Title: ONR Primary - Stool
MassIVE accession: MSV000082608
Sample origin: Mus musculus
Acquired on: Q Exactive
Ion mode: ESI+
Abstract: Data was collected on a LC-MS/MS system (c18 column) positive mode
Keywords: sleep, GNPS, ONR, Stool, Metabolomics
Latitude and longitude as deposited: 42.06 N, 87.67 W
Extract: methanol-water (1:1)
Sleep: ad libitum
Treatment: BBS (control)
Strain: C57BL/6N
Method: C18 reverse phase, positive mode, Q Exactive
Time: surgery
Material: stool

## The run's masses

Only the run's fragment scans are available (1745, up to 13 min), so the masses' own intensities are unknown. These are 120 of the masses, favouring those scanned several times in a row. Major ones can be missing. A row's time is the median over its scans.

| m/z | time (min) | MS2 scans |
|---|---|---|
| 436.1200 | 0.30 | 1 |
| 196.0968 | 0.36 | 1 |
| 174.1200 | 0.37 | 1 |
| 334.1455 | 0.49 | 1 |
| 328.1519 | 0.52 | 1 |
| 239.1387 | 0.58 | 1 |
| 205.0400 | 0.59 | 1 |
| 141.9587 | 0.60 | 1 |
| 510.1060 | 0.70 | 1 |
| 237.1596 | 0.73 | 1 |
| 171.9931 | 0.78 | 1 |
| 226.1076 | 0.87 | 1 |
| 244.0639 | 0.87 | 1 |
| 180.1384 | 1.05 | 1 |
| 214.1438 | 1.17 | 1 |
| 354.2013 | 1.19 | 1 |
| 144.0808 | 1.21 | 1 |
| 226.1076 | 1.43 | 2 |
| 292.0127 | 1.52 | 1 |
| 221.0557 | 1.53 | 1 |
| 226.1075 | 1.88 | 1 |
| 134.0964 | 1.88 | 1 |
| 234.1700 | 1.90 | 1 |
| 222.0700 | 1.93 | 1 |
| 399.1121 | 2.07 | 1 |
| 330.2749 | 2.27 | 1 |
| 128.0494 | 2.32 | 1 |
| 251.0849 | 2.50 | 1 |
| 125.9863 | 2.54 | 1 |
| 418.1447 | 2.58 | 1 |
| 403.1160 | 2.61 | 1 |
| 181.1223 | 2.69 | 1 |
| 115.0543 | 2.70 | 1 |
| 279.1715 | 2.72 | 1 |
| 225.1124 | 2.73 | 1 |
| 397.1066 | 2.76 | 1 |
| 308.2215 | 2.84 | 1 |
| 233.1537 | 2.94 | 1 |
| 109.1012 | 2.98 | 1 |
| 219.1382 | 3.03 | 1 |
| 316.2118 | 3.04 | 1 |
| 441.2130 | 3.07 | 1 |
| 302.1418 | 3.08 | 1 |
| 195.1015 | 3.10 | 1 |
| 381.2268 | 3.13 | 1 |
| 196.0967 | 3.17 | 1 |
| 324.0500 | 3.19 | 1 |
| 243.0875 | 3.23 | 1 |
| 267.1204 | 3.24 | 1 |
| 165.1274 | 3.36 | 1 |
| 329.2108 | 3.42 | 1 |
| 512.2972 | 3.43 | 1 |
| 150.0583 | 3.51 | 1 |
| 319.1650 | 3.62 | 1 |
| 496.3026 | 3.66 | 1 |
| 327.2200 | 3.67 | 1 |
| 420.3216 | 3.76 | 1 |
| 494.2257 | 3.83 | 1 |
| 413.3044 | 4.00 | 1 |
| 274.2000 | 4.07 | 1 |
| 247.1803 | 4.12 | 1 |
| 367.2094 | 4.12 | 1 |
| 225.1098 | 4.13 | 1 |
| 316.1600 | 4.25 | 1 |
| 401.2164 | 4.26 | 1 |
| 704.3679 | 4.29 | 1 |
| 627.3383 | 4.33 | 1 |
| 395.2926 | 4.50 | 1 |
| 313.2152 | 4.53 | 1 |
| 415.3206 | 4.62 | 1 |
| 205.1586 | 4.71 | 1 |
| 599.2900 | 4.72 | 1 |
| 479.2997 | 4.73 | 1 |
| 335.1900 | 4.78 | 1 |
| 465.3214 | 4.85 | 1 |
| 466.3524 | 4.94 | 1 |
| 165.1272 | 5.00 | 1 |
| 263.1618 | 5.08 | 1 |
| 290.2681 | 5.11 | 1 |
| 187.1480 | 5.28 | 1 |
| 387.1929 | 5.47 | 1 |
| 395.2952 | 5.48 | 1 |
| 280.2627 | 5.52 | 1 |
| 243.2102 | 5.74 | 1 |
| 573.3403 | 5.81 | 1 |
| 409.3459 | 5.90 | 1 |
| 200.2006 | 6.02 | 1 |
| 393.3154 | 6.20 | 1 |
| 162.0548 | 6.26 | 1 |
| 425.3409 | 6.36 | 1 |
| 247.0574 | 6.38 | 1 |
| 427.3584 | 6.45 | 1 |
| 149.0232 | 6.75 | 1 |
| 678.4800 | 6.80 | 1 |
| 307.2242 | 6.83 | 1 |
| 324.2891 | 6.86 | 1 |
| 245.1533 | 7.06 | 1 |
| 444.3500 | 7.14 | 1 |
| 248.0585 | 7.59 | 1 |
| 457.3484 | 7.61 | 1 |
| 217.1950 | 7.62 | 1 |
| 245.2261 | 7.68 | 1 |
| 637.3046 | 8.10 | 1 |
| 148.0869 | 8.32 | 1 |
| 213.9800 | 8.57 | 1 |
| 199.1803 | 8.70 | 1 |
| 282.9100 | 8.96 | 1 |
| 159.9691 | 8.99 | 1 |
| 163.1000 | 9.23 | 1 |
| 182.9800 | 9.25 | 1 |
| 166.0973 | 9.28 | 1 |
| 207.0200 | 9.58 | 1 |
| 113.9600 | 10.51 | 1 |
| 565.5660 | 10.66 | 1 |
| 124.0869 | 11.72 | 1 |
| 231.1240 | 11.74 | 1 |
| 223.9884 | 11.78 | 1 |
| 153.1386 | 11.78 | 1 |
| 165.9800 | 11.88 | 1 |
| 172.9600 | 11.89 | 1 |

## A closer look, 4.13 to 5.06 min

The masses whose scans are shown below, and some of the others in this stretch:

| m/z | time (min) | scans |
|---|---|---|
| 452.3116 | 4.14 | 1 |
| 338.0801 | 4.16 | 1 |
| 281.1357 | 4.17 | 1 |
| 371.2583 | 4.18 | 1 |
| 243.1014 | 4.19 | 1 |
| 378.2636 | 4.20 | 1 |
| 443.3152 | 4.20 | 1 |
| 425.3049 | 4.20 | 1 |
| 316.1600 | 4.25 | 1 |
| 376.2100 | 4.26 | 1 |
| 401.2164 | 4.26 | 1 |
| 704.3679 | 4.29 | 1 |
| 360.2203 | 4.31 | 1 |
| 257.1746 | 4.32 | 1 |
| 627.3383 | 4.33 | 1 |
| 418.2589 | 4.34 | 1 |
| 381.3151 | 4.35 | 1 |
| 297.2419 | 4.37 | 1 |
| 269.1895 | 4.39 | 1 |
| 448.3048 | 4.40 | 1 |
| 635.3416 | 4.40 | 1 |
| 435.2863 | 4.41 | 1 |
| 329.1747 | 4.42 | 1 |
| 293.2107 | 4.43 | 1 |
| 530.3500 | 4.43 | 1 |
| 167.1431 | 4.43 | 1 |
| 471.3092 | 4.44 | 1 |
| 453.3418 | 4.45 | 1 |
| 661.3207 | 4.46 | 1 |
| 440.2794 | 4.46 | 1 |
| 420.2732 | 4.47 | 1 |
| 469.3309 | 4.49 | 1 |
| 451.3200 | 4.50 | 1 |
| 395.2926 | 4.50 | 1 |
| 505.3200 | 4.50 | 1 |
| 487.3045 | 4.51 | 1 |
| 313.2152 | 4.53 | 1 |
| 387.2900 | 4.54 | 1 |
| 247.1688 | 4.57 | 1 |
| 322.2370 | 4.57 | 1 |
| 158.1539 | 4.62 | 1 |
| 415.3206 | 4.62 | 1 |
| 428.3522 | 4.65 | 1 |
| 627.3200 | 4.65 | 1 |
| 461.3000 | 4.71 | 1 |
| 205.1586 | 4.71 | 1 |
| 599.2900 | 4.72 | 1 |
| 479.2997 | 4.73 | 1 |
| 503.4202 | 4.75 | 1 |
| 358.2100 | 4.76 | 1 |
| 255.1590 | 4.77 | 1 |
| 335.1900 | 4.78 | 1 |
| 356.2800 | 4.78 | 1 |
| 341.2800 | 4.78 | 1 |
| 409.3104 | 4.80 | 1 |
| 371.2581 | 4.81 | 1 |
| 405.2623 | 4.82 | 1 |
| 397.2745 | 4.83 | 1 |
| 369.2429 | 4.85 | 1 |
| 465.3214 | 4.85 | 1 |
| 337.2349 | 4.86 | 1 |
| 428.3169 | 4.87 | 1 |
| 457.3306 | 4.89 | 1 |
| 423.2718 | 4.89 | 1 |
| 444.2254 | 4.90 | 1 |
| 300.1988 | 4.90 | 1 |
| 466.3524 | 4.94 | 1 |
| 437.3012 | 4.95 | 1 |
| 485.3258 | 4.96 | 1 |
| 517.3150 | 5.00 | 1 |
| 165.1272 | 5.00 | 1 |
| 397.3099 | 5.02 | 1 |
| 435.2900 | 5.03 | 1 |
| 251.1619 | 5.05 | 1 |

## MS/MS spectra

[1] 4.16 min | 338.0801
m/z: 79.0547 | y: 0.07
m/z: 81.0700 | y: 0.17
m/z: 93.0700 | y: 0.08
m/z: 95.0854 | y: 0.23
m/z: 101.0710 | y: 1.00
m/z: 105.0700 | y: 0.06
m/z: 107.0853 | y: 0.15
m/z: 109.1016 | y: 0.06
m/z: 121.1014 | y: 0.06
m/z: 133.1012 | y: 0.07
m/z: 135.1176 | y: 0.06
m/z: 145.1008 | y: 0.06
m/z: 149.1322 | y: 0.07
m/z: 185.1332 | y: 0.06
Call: Ranked ion formulas (unconfirmed): C15H17FN3OS2+, score 0.89. If right, neutral C15H16FN3OS2, [M+H]+. If C15H17FN3OS2+: fragment formulas: 185.1332 C14H17+, 145.1008 C11H13+, 133.1012 C10H13+, 109.1016 C8H13+, 107.0853 C8H11+, 105.0700 C8H9+, 101.0710 C4H9N2O+, 95.0854 C7H11+, 93.0700 C7H9+, 81.0700 C6H9+. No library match.

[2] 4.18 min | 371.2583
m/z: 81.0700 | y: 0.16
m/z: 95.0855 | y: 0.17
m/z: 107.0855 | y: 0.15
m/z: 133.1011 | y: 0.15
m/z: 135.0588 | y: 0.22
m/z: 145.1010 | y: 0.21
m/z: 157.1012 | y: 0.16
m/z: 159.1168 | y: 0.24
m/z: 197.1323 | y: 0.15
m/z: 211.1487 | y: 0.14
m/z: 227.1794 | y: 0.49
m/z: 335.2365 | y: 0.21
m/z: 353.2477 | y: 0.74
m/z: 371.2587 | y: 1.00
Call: Composition C24H35O3+; not identified further. Likely class: Steroids and steroid derivatives.
Peak assignments: 81.0700 C6H9+; 95.0855 C7H11+; 107.0855 C8H11+; 133.1011 C10H13+; 145.1010 C11H13+; 157.1012 C12H13+; 159.1168 C12H15+; 197.1323 C15H17+; 211.1487 C16H19+; 227.1794 C17H23+; 335.2365 C24H31O+ (2 H2O lost); 353.2477 C24H33O2+ (H2O lost); 371.2587 precursor

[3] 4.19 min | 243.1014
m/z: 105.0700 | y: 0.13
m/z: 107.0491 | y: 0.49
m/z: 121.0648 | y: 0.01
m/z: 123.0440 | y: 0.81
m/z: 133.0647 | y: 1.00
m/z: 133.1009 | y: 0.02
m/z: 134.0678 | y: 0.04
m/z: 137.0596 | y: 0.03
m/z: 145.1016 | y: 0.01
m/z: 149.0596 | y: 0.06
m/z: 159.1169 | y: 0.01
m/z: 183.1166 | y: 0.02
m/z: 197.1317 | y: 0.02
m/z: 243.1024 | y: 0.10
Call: Putatively Equol (C15H14O3, [M+H]+): Oc1ccc(C2COc3cc(O)ccc3C2)cc1. Compound class: Phenylpropanoids and polyketides / Isoflavonoids.
Peak assignments: 105.0700 C8H9+; 107.0491 C7H7O+ hydroxybenzyl; 121.0648 C8H9O+; 123.0440 C7H7O2+; 133.0647 C9H9O+; 137.0596 C8H9O2+; 149.0596 C9H9O2+ from *C1COc2cc(O)ccc2C1; 243.1024 precursor

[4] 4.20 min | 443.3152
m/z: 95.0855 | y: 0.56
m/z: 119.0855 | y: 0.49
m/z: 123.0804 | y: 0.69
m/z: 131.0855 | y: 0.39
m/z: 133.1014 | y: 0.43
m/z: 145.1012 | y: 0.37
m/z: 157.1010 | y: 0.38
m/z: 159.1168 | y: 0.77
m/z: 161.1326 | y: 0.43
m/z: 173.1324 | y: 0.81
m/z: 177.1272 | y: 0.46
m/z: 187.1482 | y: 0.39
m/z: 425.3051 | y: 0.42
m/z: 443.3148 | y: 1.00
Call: Level 4: C28H43O4+.
Peak assignments: 95.0855 C7H11+; 119.0855 C9H11+; 123.0804 C8H11O+; 131.0855 C10H11+; 133.1014 C10H13+; 145.1012 C11H13+; 157.1010 C12H13+; 159.1168 C12H15+; 161.1326 C12H17+; 173.1324 C13H17+; 177.1272 C12H17O+; 187.1482 C14H19+; 425.3051 C28H41O3+ (H2O lost); 443.3148 precursor

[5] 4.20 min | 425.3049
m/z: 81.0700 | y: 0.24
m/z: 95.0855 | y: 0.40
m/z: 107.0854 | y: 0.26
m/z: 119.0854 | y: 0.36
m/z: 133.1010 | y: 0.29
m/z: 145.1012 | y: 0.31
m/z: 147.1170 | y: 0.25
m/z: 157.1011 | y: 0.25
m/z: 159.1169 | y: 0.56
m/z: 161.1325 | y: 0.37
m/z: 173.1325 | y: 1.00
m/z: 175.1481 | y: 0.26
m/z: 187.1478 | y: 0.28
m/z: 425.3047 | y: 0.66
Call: Precursor ion composition C28H41O3+; no structure assigned.
Peak assignments: 81.0700 C6H9+; 95.0855 C7H11+; 107.0854 C8H11+; 119.0854 C9H11+; 133.1010 C10H13+; 145.1012 C11H13+; 147.1170 C11H15+; 157.1011 C12H13+; 159.1169 C12H15+; 161.1325 C12H17+; 173.1325 C13H17+; 175.1481 C13H19+; 187.1478 C14H19+; 425.3047 precursor

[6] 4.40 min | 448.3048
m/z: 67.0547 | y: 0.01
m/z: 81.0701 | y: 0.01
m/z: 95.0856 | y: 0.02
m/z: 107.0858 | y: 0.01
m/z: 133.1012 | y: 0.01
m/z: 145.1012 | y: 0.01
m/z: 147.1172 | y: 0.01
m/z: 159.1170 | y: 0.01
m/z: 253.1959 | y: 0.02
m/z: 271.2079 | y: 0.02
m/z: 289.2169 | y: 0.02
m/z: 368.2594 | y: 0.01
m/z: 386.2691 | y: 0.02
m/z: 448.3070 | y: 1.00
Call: Composition C26H42NO5+; not identified further.
Peak assignments: 67.0547 C5H7+; 81.0701 C6H9+; 95.0856 C7H11+; 107.0858 C8H11+; 133.1012 C10H13+; 145.1012 C11H13+; 147.1172 C11H15+; 159.1170 C12H15+; 253.1959 C19H25+; 289.2169 C19H29O2+; 368.2594 C24H34NO2+; 386.2691 C24H36NO3+ (C2H6O2 lost); 448.3070 precursor

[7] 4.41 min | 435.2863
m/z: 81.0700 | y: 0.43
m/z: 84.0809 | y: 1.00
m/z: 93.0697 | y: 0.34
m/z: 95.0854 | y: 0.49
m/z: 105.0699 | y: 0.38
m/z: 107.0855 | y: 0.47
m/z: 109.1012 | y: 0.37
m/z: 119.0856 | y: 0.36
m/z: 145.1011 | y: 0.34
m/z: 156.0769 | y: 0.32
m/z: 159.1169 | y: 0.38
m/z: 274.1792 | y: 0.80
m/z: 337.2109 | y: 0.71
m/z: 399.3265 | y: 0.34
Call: Ranked ion formulas (unconfirmed): C24H39N2O5+, score 0.74. If right, neutral C24H38N2O5, [M+H]+. If C24H39N2O5+: fragment formulas: 337.2109 C18H29N2O4+, 274.1792 C17H24NO2+, 159.1169 C12H15+, 145.1011 C11H13+, 119.0856 C9H11+, 109.1012 C8H13+, 107.0855 C8H11+, 105.0699 C8H9+, 95.0854 C7H11+, 93.0697 C7H9+, 84.0809 C5H10N+, 81.0700 C6H9+. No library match.

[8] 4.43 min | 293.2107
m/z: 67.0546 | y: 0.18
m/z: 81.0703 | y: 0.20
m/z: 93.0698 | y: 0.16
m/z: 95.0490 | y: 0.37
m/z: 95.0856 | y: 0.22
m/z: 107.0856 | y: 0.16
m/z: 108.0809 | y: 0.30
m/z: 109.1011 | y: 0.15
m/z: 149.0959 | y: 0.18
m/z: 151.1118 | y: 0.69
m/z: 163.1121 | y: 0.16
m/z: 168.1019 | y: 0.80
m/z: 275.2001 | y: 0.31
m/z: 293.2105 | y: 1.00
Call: Composition C18H29O3+; not identified further. Likely class: Fatty Acyls.
Peak assignments: 67.0546 C5H7+; 81.0703 C6H9+; 93.0698 C7H9+; 95.0490 C6H7O+; 95.0856 C7H11+; 107.0856 C8H11+; 109.1011 C8H13+; 149.0959 C10H13O+; 151.1118 C10H15O+; 163.1121 C11H15O+; 275.2001 C18H27O2+ (H2O lost); 293.2105 precursor

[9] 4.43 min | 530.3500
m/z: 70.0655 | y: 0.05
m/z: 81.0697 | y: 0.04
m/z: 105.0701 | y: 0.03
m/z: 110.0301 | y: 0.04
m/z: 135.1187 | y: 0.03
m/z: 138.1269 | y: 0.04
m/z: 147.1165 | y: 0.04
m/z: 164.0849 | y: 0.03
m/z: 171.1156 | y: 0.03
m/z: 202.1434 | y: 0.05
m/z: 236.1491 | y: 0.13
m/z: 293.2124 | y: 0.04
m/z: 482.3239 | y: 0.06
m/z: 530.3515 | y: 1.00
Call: Ion formula probably C28H52NO6S+.
Peak assignments: 70.0655 C4H8N+; 81.0697 C6H9+; 105.0701 C8H9+; 138.1269 C9H16N+; 147.1165 C11H15+; 202.1434 C10H20NO3+; 236.1491 C10H22NO5+; 293.2124 C18H29O3+; 530.3515 precursor

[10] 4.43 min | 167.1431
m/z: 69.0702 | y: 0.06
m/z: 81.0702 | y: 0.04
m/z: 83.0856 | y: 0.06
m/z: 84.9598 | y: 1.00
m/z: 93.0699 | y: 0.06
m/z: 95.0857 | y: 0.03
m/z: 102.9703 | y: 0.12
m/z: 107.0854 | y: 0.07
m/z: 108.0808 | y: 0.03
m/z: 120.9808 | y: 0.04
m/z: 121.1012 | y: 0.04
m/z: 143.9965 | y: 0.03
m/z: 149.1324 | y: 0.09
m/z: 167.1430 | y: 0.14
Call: Composition C11H19O+; not identified further. Much of the strong signal is not assigned to this ion.

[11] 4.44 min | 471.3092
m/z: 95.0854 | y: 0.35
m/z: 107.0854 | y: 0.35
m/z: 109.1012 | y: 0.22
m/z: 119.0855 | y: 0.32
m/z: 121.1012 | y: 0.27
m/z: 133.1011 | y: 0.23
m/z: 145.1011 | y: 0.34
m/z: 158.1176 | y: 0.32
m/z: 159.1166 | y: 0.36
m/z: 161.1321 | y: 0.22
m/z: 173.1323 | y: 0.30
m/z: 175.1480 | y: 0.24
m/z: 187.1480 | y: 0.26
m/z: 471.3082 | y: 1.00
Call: Low-mass fragments fit 173.1323 C13H17+, 161.1321 C12H17+, 159.1166 C12H15+, 158.1176 C8H16NO2+, 145.1011 C11H13+, 133.1011 C10H13+, 121.1012 C9H13+, 119.0855 C9H11+, 109.1012 C8H13+, 107.0854 C8H11+, 95.0854 C7H11+. Formula: undetermined. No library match.

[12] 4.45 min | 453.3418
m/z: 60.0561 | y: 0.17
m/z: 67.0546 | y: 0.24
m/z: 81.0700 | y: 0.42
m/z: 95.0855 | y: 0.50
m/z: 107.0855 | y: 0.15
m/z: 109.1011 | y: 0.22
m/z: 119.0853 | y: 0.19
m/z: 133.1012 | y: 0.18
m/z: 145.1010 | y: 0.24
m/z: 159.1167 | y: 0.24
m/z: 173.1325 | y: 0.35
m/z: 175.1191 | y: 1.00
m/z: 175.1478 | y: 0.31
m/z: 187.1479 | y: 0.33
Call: Low-mass fragments fit 173.1325 C13H17+, 159.1167 C12H15+, 145.1010 C11H13+, 133.1012 C10H13+, 119.0853 C9H11+, 109.1011 C8H13+, 107.0855 C8H11+, 95.0855 C7H11+, 81.0700 C6H9+, 67.0546 C5H7+. Formula: undetermined. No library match.

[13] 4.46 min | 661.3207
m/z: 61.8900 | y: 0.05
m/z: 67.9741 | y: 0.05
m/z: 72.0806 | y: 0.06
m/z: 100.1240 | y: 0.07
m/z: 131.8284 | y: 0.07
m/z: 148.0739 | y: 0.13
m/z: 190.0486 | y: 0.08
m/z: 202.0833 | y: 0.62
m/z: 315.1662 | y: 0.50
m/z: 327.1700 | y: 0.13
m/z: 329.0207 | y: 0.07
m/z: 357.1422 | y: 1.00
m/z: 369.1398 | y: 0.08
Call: Likely formula C34H46N4O8 ([M+Na]+, ion C34H46N4NaO8+). Likely class: Tetrapyrroles and derivatives.
Peak assignments: 72.0806 C4H10N+; 148.0739 C7H11NNaO+; 202.0833 C10H13NNaO2+; 315.1662 C13H23N4O5+; 327.1700 C19H23N2O3+; 357.1422 C17H22N2NaO5+; 369.1398 C15H21N4O7+

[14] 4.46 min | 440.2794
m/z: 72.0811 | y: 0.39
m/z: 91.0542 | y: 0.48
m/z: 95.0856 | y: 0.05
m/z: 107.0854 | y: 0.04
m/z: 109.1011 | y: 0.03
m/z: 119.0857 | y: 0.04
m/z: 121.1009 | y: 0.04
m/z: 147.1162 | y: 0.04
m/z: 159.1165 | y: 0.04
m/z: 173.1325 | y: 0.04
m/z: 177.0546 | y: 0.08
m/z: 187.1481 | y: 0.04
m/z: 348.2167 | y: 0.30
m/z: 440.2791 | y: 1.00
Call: Composition C27H38NO4+; not identified further.
Peak assignments: 72.0811 C4H10N+; 91.0542 C7H7+; 95.0856 C7H11+; 107.0854 C8H11+; 109.1011 C8H13+; 119.0857 C9H11+; 121.1009 C9H13+; 147.1162 C11H15+; 159.1165 C12H15+; 173.1325 C13H17+; 177.0546 C10H9O3+; 187.1481 C14H19+; 348.2167 C20H30NO4+ (C7H8 lost); 440.2791 precursor

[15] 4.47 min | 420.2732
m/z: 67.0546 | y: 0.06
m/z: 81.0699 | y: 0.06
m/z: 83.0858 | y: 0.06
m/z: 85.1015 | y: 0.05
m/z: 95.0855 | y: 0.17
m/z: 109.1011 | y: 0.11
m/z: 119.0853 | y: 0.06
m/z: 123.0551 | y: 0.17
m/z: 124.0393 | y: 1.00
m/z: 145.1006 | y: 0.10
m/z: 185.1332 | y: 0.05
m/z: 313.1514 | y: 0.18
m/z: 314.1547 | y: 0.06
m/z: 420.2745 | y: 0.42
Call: Ranked ion formulas (unconfirmed): C24H38NO5+, score 0.61. If C24H38NO5+: assigned product ions: 185.1332 C14H17+, 145.1006 C11H13+, 119.0853 C9H11+, 109.1011 C8H13+, 95.0855 C7H11+, 85.1015 C6H13+, 83.0858 C6H11+, 81.0699 C6H9+, 67.0546 C5H7+. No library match.

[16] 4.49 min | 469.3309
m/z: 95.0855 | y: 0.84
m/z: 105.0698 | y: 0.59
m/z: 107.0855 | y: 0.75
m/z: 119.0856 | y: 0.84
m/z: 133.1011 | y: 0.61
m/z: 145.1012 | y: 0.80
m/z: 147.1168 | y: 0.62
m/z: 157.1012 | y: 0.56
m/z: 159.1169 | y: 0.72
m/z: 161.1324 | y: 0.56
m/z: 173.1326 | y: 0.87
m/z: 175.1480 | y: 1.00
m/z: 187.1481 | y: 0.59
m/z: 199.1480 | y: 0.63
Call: Low-mass fragments fit 173.1326 C13H17+, 161.1324 C12H17+, 159.1169 C12H15+, 157.1012 C12H13+, 147.1168 C11H15+, 145.1012 C11H13+, 133.1011 C10H13+, 119.0856 C9H11+, 107.0855 C8H11+, 105.0698 C8H9+, 95.0855 C7H11+. Formula: undetermined. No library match.

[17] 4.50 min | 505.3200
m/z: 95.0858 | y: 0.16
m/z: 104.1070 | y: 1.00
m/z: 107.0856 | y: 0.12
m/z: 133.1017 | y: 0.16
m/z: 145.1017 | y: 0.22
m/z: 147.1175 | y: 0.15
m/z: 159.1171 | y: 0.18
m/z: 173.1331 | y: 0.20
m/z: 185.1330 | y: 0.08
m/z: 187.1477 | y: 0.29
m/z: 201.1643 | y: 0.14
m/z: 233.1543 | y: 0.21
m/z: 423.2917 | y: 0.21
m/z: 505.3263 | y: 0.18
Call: Low-mass fragments fit 173.1331 C13H17+, 159.1171 C12H15+, 147.1175 C11H15+, 145.1017 C11H13+, 133.1017 C10H13+, 107.0856 C8H11+, 104.1070 C5H14NO+, 95.0858 C7H11+. Ranked ion formulas (unconfirmed): C27H45N4O3S+, score 0.13. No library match.

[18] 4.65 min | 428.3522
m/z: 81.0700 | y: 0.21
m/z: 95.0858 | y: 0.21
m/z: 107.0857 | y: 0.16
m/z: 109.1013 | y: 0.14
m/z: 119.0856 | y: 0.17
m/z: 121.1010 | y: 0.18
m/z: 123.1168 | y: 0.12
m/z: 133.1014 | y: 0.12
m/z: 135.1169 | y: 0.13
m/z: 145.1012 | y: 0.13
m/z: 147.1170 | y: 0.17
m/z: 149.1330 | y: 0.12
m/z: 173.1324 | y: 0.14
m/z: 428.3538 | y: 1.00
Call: Composition C28H46NO2+; not identified further.
Peak assignments: 81.0700 C6H9+; 95.0858 C7H11+; 107.0857 C8H11+; 109.1013 C8H13+; 119.0856 C9H11+; 121.1010 C9H13+; 123.1168 C9H15+; 133.1014 C10H13+; 135.1169 C10H15+; 145.1012 C11H13+; 147.1170 C11H15+; 149.1330 C11H17+; 173.1324 C13H17+; 428.3538 precursor

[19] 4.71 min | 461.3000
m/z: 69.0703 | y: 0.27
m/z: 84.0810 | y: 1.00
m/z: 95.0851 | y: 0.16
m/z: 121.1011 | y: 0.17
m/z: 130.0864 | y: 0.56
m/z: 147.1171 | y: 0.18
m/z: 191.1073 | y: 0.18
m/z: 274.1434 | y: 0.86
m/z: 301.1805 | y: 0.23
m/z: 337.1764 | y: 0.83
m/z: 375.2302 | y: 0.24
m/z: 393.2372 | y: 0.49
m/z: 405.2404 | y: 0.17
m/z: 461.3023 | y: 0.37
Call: Composition C26H41N2O5+; not identified further.
Peak assignments: 69.0703 C5H9+; 84.0810 C5H10N+; 95.0851 C7H11+; 121.1011 C9H13+; 130.0864 C6H12NO2+; 147.1171 C11H15+; 191.1073 C12H15O2+; 274.1434 C16H20NO3+; 301.1805 C19H25O3+; 337.1764 C17H25N2O5+; 393.2372 C21H33N2O5+ (C5H8 lost); 461.3023 precursor

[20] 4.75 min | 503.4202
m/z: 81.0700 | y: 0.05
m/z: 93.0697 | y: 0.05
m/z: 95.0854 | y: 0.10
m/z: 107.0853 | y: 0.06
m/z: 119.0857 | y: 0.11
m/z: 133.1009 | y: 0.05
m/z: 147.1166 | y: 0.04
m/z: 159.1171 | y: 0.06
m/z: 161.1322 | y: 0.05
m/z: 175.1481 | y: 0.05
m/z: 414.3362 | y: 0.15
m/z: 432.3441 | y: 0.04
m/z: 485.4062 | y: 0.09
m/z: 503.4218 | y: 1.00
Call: Ion formula probably C31H55N2O3+.
Peak assignments: 81.0700 C6H9+; 93.0697 C7H9+; 95.0854 C7H11+; 107.0853 C8H11+; 119.0857 C9H11+; 133.1009 C10H13+; 147.1166 C11H15+; 159.1171 C12H15+; 161.1322 C12H17+; 175.1481 C13H19+; 414.3362 C27H44NO2+ (C4H11NO lost); 503.4218 precursor

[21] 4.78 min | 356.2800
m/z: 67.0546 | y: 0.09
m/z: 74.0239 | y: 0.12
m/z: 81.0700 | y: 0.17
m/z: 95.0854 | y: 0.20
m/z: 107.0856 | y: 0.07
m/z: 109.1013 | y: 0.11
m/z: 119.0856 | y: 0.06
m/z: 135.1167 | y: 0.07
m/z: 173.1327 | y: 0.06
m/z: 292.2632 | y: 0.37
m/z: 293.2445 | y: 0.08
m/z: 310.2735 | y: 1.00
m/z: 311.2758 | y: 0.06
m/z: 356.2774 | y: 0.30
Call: Likely formula C20H37NO4 ([M+H]+, ion C20H38NO4+).
Peak assignments: 67.0546 C5H7+; 74.0239 C2H4NO2+; 81.0700 C6H9+; 95.0854 C7H11+; 107.0856 C8H11+; 109.1013 C8H13+; 119.0856 C9H11+; 135.1167 C10H15+; 173.1327 C13H17+; 292.2632 C19H34NO+ (CH2O2 + H2O lost); 310.2735 C19H36NO2+ (CH2O2 lost); 356.2774 precursor
Candidates for C20H37NO4 [M+H]+, with the chance of each: NC(CCCCCCCCC=CCCCCCCCC(=O)O)C(=O)O (in silico), p=15%; 18-(carboxymethylamino)octadec-9-enoic acid, O=C(O)CCCCCCCC=CCCCCCCCCNCC(=O)O, p=11%; not listed, p=74%

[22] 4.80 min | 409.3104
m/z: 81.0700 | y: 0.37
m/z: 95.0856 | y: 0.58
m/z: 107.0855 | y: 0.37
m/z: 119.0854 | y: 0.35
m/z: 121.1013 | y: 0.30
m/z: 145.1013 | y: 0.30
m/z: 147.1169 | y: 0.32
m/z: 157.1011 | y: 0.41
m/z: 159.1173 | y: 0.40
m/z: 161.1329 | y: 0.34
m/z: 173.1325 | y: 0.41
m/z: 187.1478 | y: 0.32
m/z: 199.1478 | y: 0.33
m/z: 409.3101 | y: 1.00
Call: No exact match. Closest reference: enoxolone, CC1(C(=O)O)CCC2(C)CCC3(C)C(=CC(=O)C4C5(C)CCC(O)C(C)(C)C5CCC43C)C2C1 ([M+H-H2O]+ 453.3363), shifted by -44.0262 (-C2H4O). That gives C28H41O2+. Treat the relationship as a lead only.
Peak assignments: 81.0700 C6H9+; 95.0856 C7H11+; 107.0855 C8H11+; 119.0854 C9H11+; 121.1013 C9H13+; 145.1013 C11H13+; 147.1169 C11H15+; 157.1011 C12H13+; 159.1173 C12H15+; 161.1329 C12H17+; 173.1325 C13H17+; 187.1478 C14H19+; 199.1478 C15H19+; 409.3101 precursor

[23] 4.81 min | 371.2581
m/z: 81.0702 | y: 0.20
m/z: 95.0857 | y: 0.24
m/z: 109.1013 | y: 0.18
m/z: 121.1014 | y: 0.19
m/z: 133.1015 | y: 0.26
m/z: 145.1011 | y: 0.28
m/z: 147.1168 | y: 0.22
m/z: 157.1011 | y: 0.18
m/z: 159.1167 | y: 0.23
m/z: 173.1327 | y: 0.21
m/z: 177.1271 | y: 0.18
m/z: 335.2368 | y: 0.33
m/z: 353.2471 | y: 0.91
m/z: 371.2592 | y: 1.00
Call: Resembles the [M+H-H2O]+ spectrum of ChenoDeoxyCholic acid (CC(CCC(=O)O)C1CCC2C3C(O)CC4CC(O)CCC4(C)C3CCC12C, m/z 375.2894); the precursor differs by -H4. Ion formula C24H35O3+. The scaffold is a hypothesis.
Peak assignments: 81.0702 C6H9+; 95.0857 C7H11+; 109.1013 C8H13+; 121.1014 C9H13+; 133.1015 C10H13+; 145.1011 C11H13+; 147.1168 C11H15+; 157.1011 C12H13+; 159.1167 C12H15+; 173.1327 C13H17+; 177.1271 C12H17O+; 335.2368 C24H31O+ (2 H2O lost); 353.2471 C24H33O2+ (H2O lost); 371.2592 precursor

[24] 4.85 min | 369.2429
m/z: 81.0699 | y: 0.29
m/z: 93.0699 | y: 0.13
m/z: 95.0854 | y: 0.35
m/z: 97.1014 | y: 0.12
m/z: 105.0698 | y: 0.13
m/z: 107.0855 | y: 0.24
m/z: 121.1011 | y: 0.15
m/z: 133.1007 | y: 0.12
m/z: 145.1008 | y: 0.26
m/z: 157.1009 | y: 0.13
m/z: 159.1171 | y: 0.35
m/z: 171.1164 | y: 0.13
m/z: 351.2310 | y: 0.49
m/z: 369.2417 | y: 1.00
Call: Ion formula probably C24H33O3+. Possibly formed in the source.
Peak assignments: 81.0699 C6H9+; 93.0699 C7H9+; 95.0854 C7H11+; 97.1014 C7H13+; 105.0698 C8H9+; 107.0855 C8H11+; 121.1011 C9H13+; 133.1007 C10H13+; 145.1008 C11H13+; 157.1009 C12H13+; 159.1171 C12H15+; 171.1164 C13H15+; 351.2310 C24H31O2+ (H2O lost); 369.2417 precursor

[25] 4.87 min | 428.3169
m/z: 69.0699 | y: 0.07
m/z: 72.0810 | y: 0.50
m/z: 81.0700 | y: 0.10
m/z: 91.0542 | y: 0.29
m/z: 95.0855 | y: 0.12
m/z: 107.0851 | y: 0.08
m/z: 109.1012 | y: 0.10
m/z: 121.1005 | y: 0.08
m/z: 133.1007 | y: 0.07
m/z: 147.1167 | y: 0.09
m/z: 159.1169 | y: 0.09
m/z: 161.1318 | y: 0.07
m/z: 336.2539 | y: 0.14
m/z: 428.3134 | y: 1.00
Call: Composition C27H42NO3+; not identified further.
Peak assignments: 69.0699 C5H9+; 72.0810 C4H10N+; 81.0700 C6H9+; 91.0542 C7H7+; 95.0855 C7H11+; 107.0851 C8H11+; 109.1012 C8H13+; 121.1005 C9H13+; 133.1007 C10H13+; 147.1167 C11H15+; 159.1169 C12H15+; 161.1318 C12H17+; 336.2539 C20H34NO3+ (C7H8 lost); 428.3134 precursor

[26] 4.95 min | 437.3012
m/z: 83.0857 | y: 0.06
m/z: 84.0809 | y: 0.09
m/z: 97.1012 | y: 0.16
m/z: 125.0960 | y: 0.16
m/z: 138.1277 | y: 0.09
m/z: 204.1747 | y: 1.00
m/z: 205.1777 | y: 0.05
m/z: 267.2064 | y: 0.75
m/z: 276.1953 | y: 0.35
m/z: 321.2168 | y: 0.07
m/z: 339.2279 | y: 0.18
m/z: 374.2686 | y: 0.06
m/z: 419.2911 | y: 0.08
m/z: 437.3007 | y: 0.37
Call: Ion formula probably C24H41N2O5+.
Peak assignments: 83.0857 C6H11+; 84.0809 C5H10N+; 97.1012 C7H13+; 125.0960 C8H13O+; 138.1277 C9H16N+; 204.1747 C14H22N+; 267.2064 C15H27N2O2+; 276.1953 C17H26NO2+; 321.2168 C18H29N2O3+; 339.2279 C18H31N2O4+ (C6H10O lost); 374.2686 C23H36NO3+ (CH5NO2 lost); 419.2911 C24H39N2O4+ (H2O lost); 437.3007 precursor

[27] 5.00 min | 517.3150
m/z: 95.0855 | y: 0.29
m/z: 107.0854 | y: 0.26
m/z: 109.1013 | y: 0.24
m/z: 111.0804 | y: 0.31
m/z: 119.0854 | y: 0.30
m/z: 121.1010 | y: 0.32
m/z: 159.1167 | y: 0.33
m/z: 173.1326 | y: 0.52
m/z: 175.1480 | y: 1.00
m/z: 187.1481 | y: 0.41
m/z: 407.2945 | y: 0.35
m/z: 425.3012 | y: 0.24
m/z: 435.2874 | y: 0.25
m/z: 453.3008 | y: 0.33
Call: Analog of ilexgeninA (CC1CCC2(C(=O)O)CCC3(C)C(=CCC4C5(C)CCC(O)C(C)(C(=O)O)C5CCC43C)C2C1(C)O); mass difference +13.9793, +O -H2. That gives C30H44O7 ([M+H]+). The scaffold is a hypothesis.
Peak assignments: 95.0855 C7H11+; 107.0854 C8H11+; 109.1013 C8H13+; 119.0854 C9H11+; 121.1010 C9H13+; 159.1167 C12H15+; 173.1326 C13H17+; 175.1480 C13H19+; 187.1481 C14H19+; 407.2945 C28H39O2+; 435.2874 C29H39O3+; 453.3008 C29H41O4+ (CH2O2 + H2O lost)

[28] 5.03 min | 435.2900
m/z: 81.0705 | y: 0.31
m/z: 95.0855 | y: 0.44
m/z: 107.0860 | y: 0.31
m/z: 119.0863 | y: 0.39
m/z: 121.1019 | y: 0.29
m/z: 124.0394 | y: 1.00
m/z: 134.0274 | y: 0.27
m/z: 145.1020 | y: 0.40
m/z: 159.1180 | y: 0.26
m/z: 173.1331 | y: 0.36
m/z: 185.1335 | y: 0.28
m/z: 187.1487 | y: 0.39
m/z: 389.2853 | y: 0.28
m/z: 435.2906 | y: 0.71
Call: Neutral losses: CH2O2 to 389.2853. Low-mass fragments fit 173.1331 C13H17+, 124.0394 C6H6NO2+, 121.1019 C9H13+, 107.0860 C8H11+, 95.0855 C7H11+, 81.0705 C6H9+. Formula: undetermined. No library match.

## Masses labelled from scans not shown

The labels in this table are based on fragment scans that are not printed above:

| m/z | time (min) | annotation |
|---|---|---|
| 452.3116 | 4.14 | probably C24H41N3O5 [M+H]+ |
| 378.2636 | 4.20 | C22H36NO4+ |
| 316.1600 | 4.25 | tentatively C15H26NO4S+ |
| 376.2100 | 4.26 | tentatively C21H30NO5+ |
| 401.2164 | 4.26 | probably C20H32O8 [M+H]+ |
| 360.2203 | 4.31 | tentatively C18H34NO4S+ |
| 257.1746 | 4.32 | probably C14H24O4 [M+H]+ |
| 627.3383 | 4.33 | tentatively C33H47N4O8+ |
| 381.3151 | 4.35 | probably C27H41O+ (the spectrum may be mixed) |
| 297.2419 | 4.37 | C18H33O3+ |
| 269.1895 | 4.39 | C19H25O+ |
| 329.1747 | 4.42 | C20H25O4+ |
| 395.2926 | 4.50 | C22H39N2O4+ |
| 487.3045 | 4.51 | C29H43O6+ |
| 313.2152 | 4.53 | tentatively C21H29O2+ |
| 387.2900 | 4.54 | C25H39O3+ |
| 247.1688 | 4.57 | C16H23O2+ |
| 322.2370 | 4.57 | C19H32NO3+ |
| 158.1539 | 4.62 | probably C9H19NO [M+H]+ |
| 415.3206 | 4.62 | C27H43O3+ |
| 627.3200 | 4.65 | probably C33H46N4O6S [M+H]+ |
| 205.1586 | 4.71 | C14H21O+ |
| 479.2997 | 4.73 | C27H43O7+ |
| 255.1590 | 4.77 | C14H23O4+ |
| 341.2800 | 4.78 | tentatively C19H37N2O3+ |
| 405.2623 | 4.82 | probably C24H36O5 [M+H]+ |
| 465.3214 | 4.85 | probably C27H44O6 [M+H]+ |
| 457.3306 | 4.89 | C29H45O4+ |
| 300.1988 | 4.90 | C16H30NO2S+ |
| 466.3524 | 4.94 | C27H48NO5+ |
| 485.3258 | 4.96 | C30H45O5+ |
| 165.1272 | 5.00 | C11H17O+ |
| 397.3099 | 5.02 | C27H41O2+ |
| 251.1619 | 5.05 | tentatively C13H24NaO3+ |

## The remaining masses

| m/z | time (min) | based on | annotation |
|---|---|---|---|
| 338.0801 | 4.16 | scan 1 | not assigned |
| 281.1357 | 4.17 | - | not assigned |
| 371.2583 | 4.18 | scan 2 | C24H35O3+ |
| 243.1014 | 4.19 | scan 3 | putatively Equol, C15H14O3 [M+H]+ |
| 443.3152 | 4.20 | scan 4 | C28H43O4+ |
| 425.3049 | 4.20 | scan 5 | C28H41O3+ |
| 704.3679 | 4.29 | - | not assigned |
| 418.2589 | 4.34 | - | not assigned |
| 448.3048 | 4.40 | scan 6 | C26H42NO5+ |
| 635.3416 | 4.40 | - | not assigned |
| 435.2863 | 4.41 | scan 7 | not assigned |
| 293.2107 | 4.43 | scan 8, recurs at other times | C18H29O3+ (perhaps background, or a peak's tail) |
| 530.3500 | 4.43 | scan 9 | tentatively C28H52NO6S+ |
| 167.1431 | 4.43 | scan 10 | probably C11H19O+ (the spectrum may be mixed) |
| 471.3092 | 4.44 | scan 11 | not assigned |
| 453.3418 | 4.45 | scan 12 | not assigned |
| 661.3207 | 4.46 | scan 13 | probably C34H46N4O8 [M+Na]+ |
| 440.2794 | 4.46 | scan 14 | C27H38NO4+ |
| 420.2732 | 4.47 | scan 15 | not assigned |
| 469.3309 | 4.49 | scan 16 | not assigned |
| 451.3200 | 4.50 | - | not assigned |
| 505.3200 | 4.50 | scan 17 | not assigned |
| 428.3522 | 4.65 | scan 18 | C28H46NO2+ |
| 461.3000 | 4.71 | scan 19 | C26H41N2O5+ |
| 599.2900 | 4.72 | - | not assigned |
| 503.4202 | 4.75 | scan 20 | tentatively C31H55N2O3+ |
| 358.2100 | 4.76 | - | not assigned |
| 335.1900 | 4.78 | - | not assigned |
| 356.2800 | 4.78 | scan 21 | probably C20H37NO4 [M+H]+ |
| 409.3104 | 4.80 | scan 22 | C28H41O2+ |
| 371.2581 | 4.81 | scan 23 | C24H35O3+ |
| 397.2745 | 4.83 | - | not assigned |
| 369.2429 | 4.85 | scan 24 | tentatively C24H33O3+ |
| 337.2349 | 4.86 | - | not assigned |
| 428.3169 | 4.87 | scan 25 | C27H42NO3+ |
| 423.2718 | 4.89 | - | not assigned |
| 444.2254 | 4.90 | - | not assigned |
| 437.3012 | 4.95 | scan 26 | tentatively C24H41N2O5+ |
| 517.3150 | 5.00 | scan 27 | probably C30H44O7 [M+H]+ |
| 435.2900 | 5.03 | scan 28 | not assigned |